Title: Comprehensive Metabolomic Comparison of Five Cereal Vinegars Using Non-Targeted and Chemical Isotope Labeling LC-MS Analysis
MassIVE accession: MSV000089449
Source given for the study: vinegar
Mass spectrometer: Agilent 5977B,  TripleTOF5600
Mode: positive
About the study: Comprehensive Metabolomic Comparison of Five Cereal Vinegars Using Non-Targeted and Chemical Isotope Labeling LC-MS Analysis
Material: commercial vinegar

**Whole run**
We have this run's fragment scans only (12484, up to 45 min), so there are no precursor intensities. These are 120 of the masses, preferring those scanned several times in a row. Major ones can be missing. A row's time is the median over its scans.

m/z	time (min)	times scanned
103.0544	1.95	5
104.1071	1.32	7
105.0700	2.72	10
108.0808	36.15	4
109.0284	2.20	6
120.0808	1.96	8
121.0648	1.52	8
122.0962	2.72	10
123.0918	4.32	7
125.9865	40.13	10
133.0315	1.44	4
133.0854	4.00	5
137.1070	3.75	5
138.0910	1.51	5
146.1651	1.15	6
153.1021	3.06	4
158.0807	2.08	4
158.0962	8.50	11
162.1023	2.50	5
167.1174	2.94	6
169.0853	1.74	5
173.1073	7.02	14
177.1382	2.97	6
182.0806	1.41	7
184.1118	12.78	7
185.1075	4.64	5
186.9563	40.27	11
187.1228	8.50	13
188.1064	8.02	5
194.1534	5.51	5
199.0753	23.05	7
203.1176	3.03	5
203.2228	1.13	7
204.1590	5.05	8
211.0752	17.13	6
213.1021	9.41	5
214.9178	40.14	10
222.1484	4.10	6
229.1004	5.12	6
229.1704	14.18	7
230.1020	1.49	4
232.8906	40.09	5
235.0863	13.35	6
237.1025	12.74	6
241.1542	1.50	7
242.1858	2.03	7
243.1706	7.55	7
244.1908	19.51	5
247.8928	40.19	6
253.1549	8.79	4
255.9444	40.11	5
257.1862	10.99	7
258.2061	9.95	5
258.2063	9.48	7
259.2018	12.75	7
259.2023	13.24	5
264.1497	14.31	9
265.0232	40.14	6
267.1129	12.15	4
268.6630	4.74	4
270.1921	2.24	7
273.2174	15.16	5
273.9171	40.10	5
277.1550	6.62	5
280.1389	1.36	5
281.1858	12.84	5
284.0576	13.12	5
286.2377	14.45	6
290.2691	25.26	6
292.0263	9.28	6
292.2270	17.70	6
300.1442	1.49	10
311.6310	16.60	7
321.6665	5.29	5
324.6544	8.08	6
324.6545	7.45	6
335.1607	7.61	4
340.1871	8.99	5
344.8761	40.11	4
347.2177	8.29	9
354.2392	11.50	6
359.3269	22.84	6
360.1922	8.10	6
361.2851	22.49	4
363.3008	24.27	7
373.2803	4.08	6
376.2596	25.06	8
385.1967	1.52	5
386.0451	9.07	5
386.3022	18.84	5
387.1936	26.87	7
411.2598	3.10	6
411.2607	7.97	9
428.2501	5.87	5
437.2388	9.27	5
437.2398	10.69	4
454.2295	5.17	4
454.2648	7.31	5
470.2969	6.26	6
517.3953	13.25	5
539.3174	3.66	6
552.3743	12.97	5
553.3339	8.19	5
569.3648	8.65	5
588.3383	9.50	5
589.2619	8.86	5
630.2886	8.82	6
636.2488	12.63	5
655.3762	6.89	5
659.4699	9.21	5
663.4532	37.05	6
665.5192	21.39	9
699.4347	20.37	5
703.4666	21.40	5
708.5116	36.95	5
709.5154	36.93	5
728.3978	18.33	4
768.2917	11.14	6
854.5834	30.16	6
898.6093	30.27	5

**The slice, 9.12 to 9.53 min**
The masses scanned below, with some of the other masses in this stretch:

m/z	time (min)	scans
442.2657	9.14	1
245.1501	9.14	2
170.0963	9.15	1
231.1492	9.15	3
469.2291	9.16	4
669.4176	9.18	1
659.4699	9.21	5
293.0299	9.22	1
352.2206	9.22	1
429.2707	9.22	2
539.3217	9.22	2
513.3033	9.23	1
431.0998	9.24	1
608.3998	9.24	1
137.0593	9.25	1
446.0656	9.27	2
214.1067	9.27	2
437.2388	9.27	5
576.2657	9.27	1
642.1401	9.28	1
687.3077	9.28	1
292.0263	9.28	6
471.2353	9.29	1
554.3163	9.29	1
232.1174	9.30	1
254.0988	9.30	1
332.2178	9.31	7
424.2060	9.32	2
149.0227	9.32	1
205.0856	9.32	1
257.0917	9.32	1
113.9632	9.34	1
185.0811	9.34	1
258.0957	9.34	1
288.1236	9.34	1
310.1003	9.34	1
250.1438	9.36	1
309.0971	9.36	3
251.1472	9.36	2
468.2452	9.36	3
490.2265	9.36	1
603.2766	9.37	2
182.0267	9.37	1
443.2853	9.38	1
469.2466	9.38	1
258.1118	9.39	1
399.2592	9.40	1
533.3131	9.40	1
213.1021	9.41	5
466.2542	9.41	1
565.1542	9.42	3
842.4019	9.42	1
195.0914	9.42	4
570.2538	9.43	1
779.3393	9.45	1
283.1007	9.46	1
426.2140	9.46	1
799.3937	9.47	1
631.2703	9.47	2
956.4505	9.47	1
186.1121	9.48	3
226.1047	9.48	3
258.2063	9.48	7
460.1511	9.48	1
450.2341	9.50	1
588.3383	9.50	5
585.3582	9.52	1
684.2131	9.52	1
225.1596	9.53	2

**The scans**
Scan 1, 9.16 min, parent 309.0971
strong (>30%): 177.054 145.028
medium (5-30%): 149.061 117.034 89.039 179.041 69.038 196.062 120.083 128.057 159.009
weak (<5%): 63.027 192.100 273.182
Likely formula C15H16O7 ([M+H]+, ion C15H17O7+). (p = 0.85). Likely class: Cinnamic acids and derivatives.
Fragment ions:
- m/z 89.039 C7H5+
- m/z 117.034 C8H5O+
- m/z 145.028 C9H5O2+
- m/z 149.061 C9H9O2+
- m/z 177.054 C10H9O3+

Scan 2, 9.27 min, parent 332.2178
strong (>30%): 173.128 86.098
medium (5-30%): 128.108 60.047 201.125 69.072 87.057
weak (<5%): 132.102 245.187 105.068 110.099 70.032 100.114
Likely formula C15H29N3O5 ([M+H]+, ion C15H30N3O5+). (p = 0.99). Likely class: Carboxylic acids and derivatives.
Chance of each structure for C15H29N3O5 [M+H]+:
- Ser-Ile-Ile, CCC(C)C(NC(=O)C(NC(=O)C(N)CO)C(C)CC)C(=O)O 16%
- Ser-Ile-Leu, CCC(C)C(NC(=O)C(N)CO)C(=O)NC(CC(C)C)C(=O)O 10%
- Ser-Leu-Leu, CC(C)CC(NC(=O)C(CC(C)C)NC(=O)C(N)CO)C(=O)O 4%
- Ser-Leu-Ile, CCC(C)C(NC(=O)C(CC(C)C)NC(=O)C(N)CO)C(=O)O 4%
- none of these 66%
Fragment ions:
- m/z 128.108 C7H14NO+
- m/z 173.128 C8H17N2O2+
- m/z 201.125 C9H17N2O3+

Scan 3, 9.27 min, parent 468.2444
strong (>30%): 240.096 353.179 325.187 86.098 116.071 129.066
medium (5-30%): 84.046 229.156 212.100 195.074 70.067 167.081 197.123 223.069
Likely formula C21H33N5O7 ([M+H]+, ion C21H34N5O7+). (p = 0.98). Likely class: Polypeptides.
Chance of each structure for C21H33N5O7 [M+H]+:
- CCC(C)C(NC(=O)C(CCC(N)=O)NC(=O)C1CCC(=O)N1)C(=O)N1CCCC1C(=O)O (in silico) 19%
- none of these 81%
Fragment ions:
- m/z 116.071 C5H10NO2+
- m/z 129.066 C5H9N2O2+
- m/z 167.081 C8H11N2O2+
- m/z 229.156 C11H21N2O3+
- m/z 240.096 C10H14N3O4+
- m/z 325.187 C15H25N4O4+

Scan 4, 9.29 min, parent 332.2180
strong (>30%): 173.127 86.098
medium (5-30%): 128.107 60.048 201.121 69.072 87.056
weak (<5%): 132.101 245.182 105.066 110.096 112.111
Likely formula C15H29N3O5 ([M+H]+, ion C15H30N3O5+). (p = 0.99). Likely class: Carboxylic acids and derivatives.
Chance of each structure for C15H29N3O5 [M+H]+:
- Ser-Ile-Ile, CCC(C)C(NC(=O)C(NC(=O)C(N)CO)C(C)CC)C(=O)O 16%
- Ser-Ile-Leu, CCC(C)C(NC(=O)C(N)CO)C(=O)NC(CC(C)C)C(=O)O 10%
- Ser-Leu-Leu, CC(C)CC(NC(=O)C(CC(C)C)NC(=O)C(N)CO)C(=O)O 4%
- Ser-Leu-Ile, CCC(C)C(NC(=O)C(CC(C)C)NC(=O)C(N)CO)C(=O)O 4%
- none of these 66%
Fragment ions:
- m/z 86.098 C5H12N+
- m/z 87.056 C3H7N2O+
- m/z 128.107 C7H14NO+
- m/z 132.101 C6H14NO2+
- m/z 173.127 C8H17N2O2+

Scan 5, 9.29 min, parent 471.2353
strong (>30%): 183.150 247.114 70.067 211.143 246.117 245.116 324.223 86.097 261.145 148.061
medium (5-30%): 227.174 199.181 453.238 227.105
Tentative composition C21H33N4O8+. The selected precursor is its M+2 isotope peak. (p = 0.64)

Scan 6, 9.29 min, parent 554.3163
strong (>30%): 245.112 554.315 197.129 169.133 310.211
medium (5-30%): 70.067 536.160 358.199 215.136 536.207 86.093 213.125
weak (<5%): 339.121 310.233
Likely formula C26H43N5O8 ([M+H]+, ion C26H44N5O8+). (p = 0.97). Likely class: Polypeptides.
Fragment ions:
- m/z 169.133 C9H17N2O+
- m/z 197.129 C10H17N2O2+
- m/z 213.125 C10H17N2O3+
- m/z 310.211 C16H28N3O3+
- m/z 310.233 C13H32N3O5+
- m/z 339.121 C15H19N2O7+
- m/z 554.315 precursor

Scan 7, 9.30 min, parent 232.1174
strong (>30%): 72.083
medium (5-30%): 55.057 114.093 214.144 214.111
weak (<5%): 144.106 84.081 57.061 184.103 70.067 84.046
Tentative composition C10H18NO5+. Some main peaks are unassigned, so the spectrum may be mixed.

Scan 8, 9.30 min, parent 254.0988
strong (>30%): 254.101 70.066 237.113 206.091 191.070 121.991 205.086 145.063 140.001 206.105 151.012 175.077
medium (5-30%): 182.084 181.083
Tentative composition C10H17NNaO5+. Another ion of the same compound would help confirm this. Some main peaks are unassigned, so the spectrum may be mixed.

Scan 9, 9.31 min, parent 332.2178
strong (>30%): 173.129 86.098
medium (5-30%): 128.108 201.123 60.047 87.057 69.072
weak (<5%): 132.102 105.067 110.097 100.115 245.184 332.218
Likely formula C15H29N3O5 ([M+H]+, ion C15H30N3O5+). (p = 1.00). Likely class: Carboxylic acids and derivatives.
Chance of each structure for C15H29N3O5 [M+H]+:
- Ser-Ile-Ile, CCC(C)C(NC(=O)C(NC(=O)C(N)CO)C(C)CC)C(=O)O 16%
- Ser-Ile-Leu, CCC(C)C(NC(=O)C(N)CO)C(=O)NC(CC(C)C)C(=O)O 10%
- Ser-Leu-Leu, CC(C)CC(NC(=O)C(CC(C)C)NC(=O)C(N)CO)C(=O)O 4%
- Ser-Leu-Ile, CCC(C)C(NC(=O)C(CC(C)C)NC(=O)C(N)CO)C(=O)O 4%
- none of these 66%
Fragment ions:
- m/z 128.108 C7H14NO+
- m/z 173.129 C8H17N2O2+
- m/z 201.123 C9H17N2O3+
- m/z 332.218 precursor

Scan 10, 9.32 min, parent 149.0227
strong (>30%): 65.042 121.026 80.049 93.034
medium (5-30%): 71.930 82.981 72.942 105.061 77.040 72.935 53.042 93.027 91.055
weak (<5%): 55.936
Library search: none. No confident formula. Fragments with one fitting formula: 77.040 C6H5+.

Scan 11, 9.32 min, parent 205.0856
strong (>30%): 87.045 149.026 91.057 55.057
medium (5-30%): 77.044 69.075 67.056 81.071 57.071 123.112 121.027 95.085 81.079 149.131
Tentative composition C12H13O3+. A better scan would help confirm this. Some main peaks are unassigned, so the spectrum may be mixed.

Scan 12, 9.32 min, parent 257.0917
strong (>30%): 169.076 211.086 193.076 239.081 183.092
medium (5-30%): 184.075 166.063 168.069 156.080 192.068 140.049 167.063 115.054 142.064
Likely formula C14H12N2O3 ([M+H]+, ion C14H13N2O3+). (p = 1.00).
Fragment ions:
- m/z 115.054 C9H7+
- m/z 140.049 C10H6N+
- m/z 156.080 C11H10N+
- m/z 166.063 C9H10O3+•
- m/z 168.069 C11H8N2+•
- m/z 169.076 C11H9N2+
- m/z 183.092 C12H11N2+
- m/z 184.075 C12H10NO+
- m/z 192.068 C13H8N2+•
- m/z 193.076 C13H9N2+
- m/z 211.086 C13H11N2O+
- m/z 239.081 C14H11N2O2+

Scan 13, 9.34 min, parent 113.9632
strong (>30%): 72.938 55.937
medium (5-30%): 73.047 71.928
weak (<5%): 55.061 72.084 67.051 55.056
Likely inorganic or metal-containing ion. (p = 0.80)

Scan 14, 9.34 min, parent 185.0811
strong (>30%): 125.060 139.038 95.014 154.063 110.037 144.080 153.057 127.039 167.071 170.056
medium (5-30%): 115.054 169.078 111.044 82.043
Likely formula C9H12O4 ([M+H]+, ion C9H13O4+). (p = 0.91). Likely class: Phenols.
Chance of each structure for C9H12O4 [M+H]+:
- 3,4,5-Trimethoxyphenol, COc1cc(O)cc(OC)c1OC 35%
- 2,4,5-trimethoxyphenol, COc1cc(OC)c(OC)cc1O 6%
- 2,3,5-trimethoxyphenol, COc1cc(O)c(OC)c(OC)c1 6%
- none of these 53%
Fragment ions:
- m/z 110.037 C6H6O2+•
- m/z 111.044 C6H7O2+
- m/z 125.060 C7H9O2+
- m/z 127.039 C6H7O3+
- m/z 139.038 C7H7O3+
- m/z 154.063 C8H10O3+•
- m/z 167.071 C9H11O3+
- m/z 170.056 C8H10O4+•

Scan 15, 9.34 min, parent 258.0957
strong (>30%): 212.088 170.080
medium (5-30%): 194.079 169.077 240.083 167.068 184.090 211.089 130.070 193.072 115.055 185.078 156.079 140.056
Composition C14H13N2O3+; not identified further. The selected precursor is its M+1 isotope peak.

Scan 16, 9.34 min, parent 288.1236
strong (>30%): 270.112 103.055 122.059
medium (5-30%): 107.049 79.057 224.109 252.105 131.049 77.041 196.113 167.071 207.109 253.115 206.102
Likely formula C16H17NO4 ([M+H]+, ion C16H18NO4+). (p = 0.94).
Fragment ions:
- m/z 103.055 C8H7+
- m/z 107.049 C7H7O+
- m/z 122.059 C7H8NO+
- m/z 131.049 C9H7O+
- m/z 167.071 C9H11O3+
- m/z 196.113 C14H14N+
- m/z 270.112 C16H16NO3+

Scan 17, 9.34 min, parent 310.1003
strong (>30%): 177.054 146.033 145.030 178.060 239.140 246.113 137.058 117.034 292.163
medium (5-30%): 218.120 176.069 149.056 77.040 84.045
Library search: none. No confident formula. Neutral losses: C5H8O4 to 178.060. Fragments with one fitting formula: 84.045 C4H6NO+.

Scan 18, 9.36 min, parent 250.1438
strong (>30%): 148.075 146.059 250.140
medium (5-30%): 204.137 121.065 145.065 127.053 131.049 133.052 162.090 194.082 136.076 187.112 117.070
Composition C14H20NO3+; not identified further. (p = 1.00).
Fragment ions:
- m/z 117.070 C9H9+
- m/z 121.065 C8H9O+
- m/z 131.049 C9H7O+
- m/z 133.052 C8H7NO+•
- m/z 136.076 C8H10NO+
- m/z 145.065 C10H9O+
- m/z 146.059 C9H8NO+
- m/z 148.075 C9H10NO+
- m/z 162.090 C10H12NO+
- m/z 187.112 C13H15O+
- m/z 194.082 C10H12NO3+
- m/z 204.137 C13H18NO+

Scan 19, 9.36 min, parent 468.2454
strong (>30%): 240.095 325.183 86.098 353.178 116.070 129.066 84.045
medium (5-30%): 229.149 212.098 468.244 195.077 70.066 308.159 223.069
Likely formula C21H33N5O7 ([M+H]+, ion C21H34N5O7+). (p = 0.98). Likely class: Polypeptides.
Chance of each structure for C21H33N5O7 [M+H]+:
- CCC(C)C(NC(=O)C(CCC(N)=O)NC(=O)C1CCC(=O)N1)C(=O)N1CCCC1C(=O)O (in silico) 19%
- none of these 81%
Fragment ions:
- m/z 70.066 C4H8N+
- m/z 84.045 C4H6NO+
- m/z 86.098 C5H12N+
- m/z 116.070 C5H10NO2+
- m/z 129.066 C5H9N2O2+
- m/z 195.077 C9H11N2O3+
- m/z 308.159 C15H22N3O4+
- m/z 468.244 precursor

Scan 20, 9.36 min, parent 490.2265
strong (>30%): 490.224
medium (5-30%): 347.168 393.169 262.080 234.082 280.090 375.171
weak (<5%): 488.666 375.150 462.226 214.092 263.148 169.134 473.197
Likely formula C21H33N5O7 ([M+Na]+, ion C21H33N5NaO7+). (p = 0.91). Likely class: Polypeptides.
Chance of each structure for C21H33N5O7 [M+Na]+:
- CCC(C)C(NC(=O)C(CCC(N)=O)NC(=O)C1CCC(=O)N1)C(=O)N1CCCC1C(=O)O (in silico) 10%
- CC(C)CC(NC(=O)C(CCC(N)=O)NC(=O)C1CCC(=O)N1)C(=O)N1CCCC1C(=O)O (in silico) 6%
- none of these 84%
Fragment ions:
- m/z 169.134 C9H17N2O+
- m/z 347.168 C15H24N4NaO4+
- m/z 375.150 C15H22N5NaO5+•
- m/z 490.224 precursor

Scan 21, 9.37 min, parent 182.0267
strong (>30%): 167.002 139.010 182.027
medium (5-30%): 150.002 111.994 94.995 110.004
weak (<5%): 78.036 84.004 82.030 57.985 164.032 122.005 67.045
Likely formula C8H7NO2S ([M+H]+, ion C8H8NO2S+). (p = 0.97).
Fragment ions:
- m/z 94.995 C5H3S+
- m/z 139.010 C6H5NOS+•
- m/z 150.002 C7H4NOS+
- m/z 167.002 C7H5NO2S+•
- m/z 182.027 precursor

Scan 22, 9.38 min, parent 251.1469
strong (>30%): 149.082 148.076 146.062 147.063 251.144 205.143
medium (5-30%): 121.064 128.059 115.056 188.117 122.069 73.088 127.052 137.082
Tentative composition C14H20NO3+. The selected precursor is its M+1 isotope peak.

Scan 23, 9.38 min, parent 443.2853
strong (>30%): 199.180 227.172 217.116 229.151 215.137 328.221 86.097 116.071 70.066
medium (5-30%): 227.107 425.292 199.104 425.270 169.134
Tentative composition C21H39N4O6+. (p = 0.54).
Fragment ions:
- m/z 70.066 C4H8N+
- m/z 86.097 C5H12N+
- m/z 116.071 C5H10NO2+
- m/z 169.134 C9H17N2O+
- m/z 199.104 C4H15N4O5+
- m/z 199.180 C11H23N2O+
- m/z 227.107 C15H15O2+
- m/z 328.221 C16H30N3O4+

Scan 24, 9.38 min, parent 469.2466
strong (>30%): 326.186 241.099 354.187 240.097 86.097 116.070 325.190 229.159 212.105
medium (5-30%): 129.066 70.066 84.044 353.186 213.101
Likely formula C21H33N5O7 ([M+H]+, ion C21H34N5O7+). The selected precursor is its M+1 isotope peak. (p = 0.79)

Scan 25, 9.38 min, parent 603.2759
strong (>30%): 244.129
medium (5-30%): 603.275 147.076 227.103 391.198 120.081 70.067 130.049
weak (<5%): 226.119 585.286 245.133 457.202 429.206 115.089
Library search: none. No confident formula. Fragments with one fitting formula: 147.076 C5H11N2O3+, 120.081 C8H10N+.

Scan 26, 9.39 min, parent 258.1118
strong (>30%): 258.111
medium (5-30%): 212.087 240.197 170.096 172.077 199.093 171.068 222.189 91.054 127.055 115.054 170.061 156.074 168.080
Likely formula C15H15NO3 ([M+H]+, ion C15H16NO3+).

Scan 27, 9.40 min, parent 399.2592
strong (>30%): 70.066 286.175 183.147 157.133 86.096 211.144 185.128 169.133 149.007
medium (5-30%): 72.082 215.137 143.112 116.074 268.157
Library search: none. No confident formula. Fragments with one fitting formula: 86.096 C5H12N+, 70.066 C4H8N+.

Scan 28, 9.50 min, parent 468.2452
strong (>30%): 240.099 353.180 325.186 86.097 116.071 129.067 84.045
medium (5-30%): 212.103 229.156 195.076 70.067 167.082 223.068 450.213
Likely formula C21H33N5O7 ([M+H]+, ion C21H34N5O7+). (p = 0.98). Likely class: Polypeptides.
Chance of each structure for C21H33N5O7 [M+H]+:
- CCC(C)C(NC(=O)C(CCC(N)=O)NC(=O)C1CCC(=O)N1)C(=O)N1CCCC1C(=O)O (in silico) 19%
- none of these 81%
Fragment ions:
- m/z 84.045 C4H6NO+
- m/z 86.097 C5H12N+
- m/z 116.071 C5H10NO2+
- m/z 129.067 C5H9N2O2+
- m/z 167.082 C8H11N2O2+
- m/z 195.076 C9H11N2O3+
- m/z 212.103 C9H14N3O3+
- m/z 223.068 C5H11N4O6+
- m/z 229.156 C11H21N2O3+
- m/z 240.099 C10H14N3O4+
- m/z 325.186 C15H25N4O4+
- m/z 353.180 C16H25N4O5+

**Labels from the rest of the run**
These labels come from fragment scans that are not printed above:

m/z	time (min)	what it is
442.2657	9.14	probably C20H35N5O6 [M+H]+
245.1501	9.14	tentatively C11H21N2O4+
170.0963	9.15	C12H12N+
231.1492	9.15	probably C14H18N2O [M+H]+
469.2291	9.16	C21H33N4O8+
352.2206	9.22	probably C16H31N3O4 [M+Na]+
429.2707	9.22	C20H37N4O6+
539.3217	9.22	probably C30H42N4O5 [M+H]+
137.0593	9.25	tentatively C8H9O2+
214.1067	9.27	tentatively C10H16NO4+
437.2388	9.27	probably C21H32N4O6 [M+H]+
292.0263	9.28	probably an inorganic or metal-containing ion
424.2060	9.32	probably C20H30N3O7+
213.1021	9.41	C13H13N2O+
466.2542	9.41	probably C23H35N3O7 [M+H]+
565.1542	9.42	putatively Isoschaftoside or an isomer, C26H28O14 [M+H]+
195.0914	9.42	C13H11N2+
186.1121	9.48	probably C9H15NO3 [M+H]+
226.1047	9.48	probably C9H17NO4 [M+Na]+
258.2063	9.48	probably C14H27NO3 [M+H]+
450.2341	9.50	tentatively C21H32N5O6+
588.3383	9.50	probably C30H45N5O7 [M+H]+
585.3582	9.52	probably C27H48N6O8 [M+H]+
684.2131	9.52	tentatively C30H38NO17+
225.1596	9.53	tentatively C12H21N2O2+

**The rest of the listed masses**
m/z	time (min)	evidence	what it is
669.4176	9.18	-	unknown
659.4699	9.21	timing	probably [2M+H]+ of the molecule that gives 352.2206 (C16H31N3O4)
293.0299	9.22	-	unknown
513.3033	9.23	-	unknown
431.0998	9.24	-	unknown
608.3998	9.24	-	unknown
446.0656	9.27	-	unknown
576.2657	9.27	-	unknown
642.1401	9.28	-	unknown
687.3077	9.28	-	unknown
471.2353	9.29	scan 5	perhaps an isotope peak of C21H33N4O8+
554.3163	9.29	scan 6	probably C26H43N5O8 [M+H]+
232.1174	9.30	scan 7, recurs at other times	tentatively C10H18NO5+ (the spectrum may be mixed) (perhaps background, or a peak's tail)
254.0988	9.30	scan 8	tentatively C10H17NNaO5+ (the spectrum may be mixed)
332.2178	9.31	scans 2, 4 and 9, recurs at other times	probably C15H29N3O5 [M+H]+ (perhaps background, or a peak's tail)
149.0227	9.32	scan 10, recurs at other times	unknown (perhaps background, or a peak's tail)
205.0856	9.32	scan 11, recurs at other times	tentatively C12H13O3+ (the spectrum may be mixed) (perhaps background, or a peak's tail)
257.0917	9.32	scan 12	probably C14H12N2O3 [M+H]+
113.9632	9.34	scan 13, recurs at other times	probably an inorganic or metal-containing ion (perhaps background, or a peak's tail)
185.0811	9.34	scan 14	probably C9H12O4 [M+H]+
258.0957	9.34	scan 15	perhaps an isotope peak of C14H13N2O3+
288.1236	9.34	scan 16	probably C16H17NO4 [M+H]+
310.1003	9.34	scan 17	unknown
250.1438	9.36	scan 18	C14H20NO3+
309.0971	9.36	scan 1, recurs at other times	probably C15H16O7 [M+H]+ (perhaps background, or a peak's tail)
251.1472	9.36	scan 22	perhaps an isotope peak of C14H20NO3+
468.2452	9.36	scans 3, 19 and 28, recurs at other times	probably C21H33N5O7 [M+H]+ (perhaps background, or a peak's tail)
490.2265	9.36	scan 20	probably C21H33N5O7 [M+Na]+
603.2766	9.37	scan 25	unknown
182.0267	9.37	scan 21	probably C8H7NO2S [M+H]+
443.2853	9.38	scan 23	tentatively C21H39N4O6+
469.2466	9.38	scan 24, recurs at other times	perhaps an isotope peak of C21H34N5O7+ (perhaps background, or a peak's tail)
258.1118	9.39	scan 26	probably C15H15NO3 [M+H]+
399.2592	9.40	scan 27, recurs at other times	unknown (perhaps background, or a peak's tail)
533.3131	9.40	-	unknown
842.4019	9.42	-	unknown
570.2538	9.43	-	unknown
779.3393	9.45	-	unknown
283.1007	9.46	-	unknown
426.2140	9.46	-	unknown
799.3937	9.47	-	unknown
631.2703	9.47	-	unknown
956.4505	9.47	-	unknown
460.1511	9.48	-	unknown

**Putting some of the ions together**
- At 9.22 min, 2 masses probably come from one molecule, C16H31N3O4: 352.2206 [M+Na]+ and 659.4699 [2M+H]+.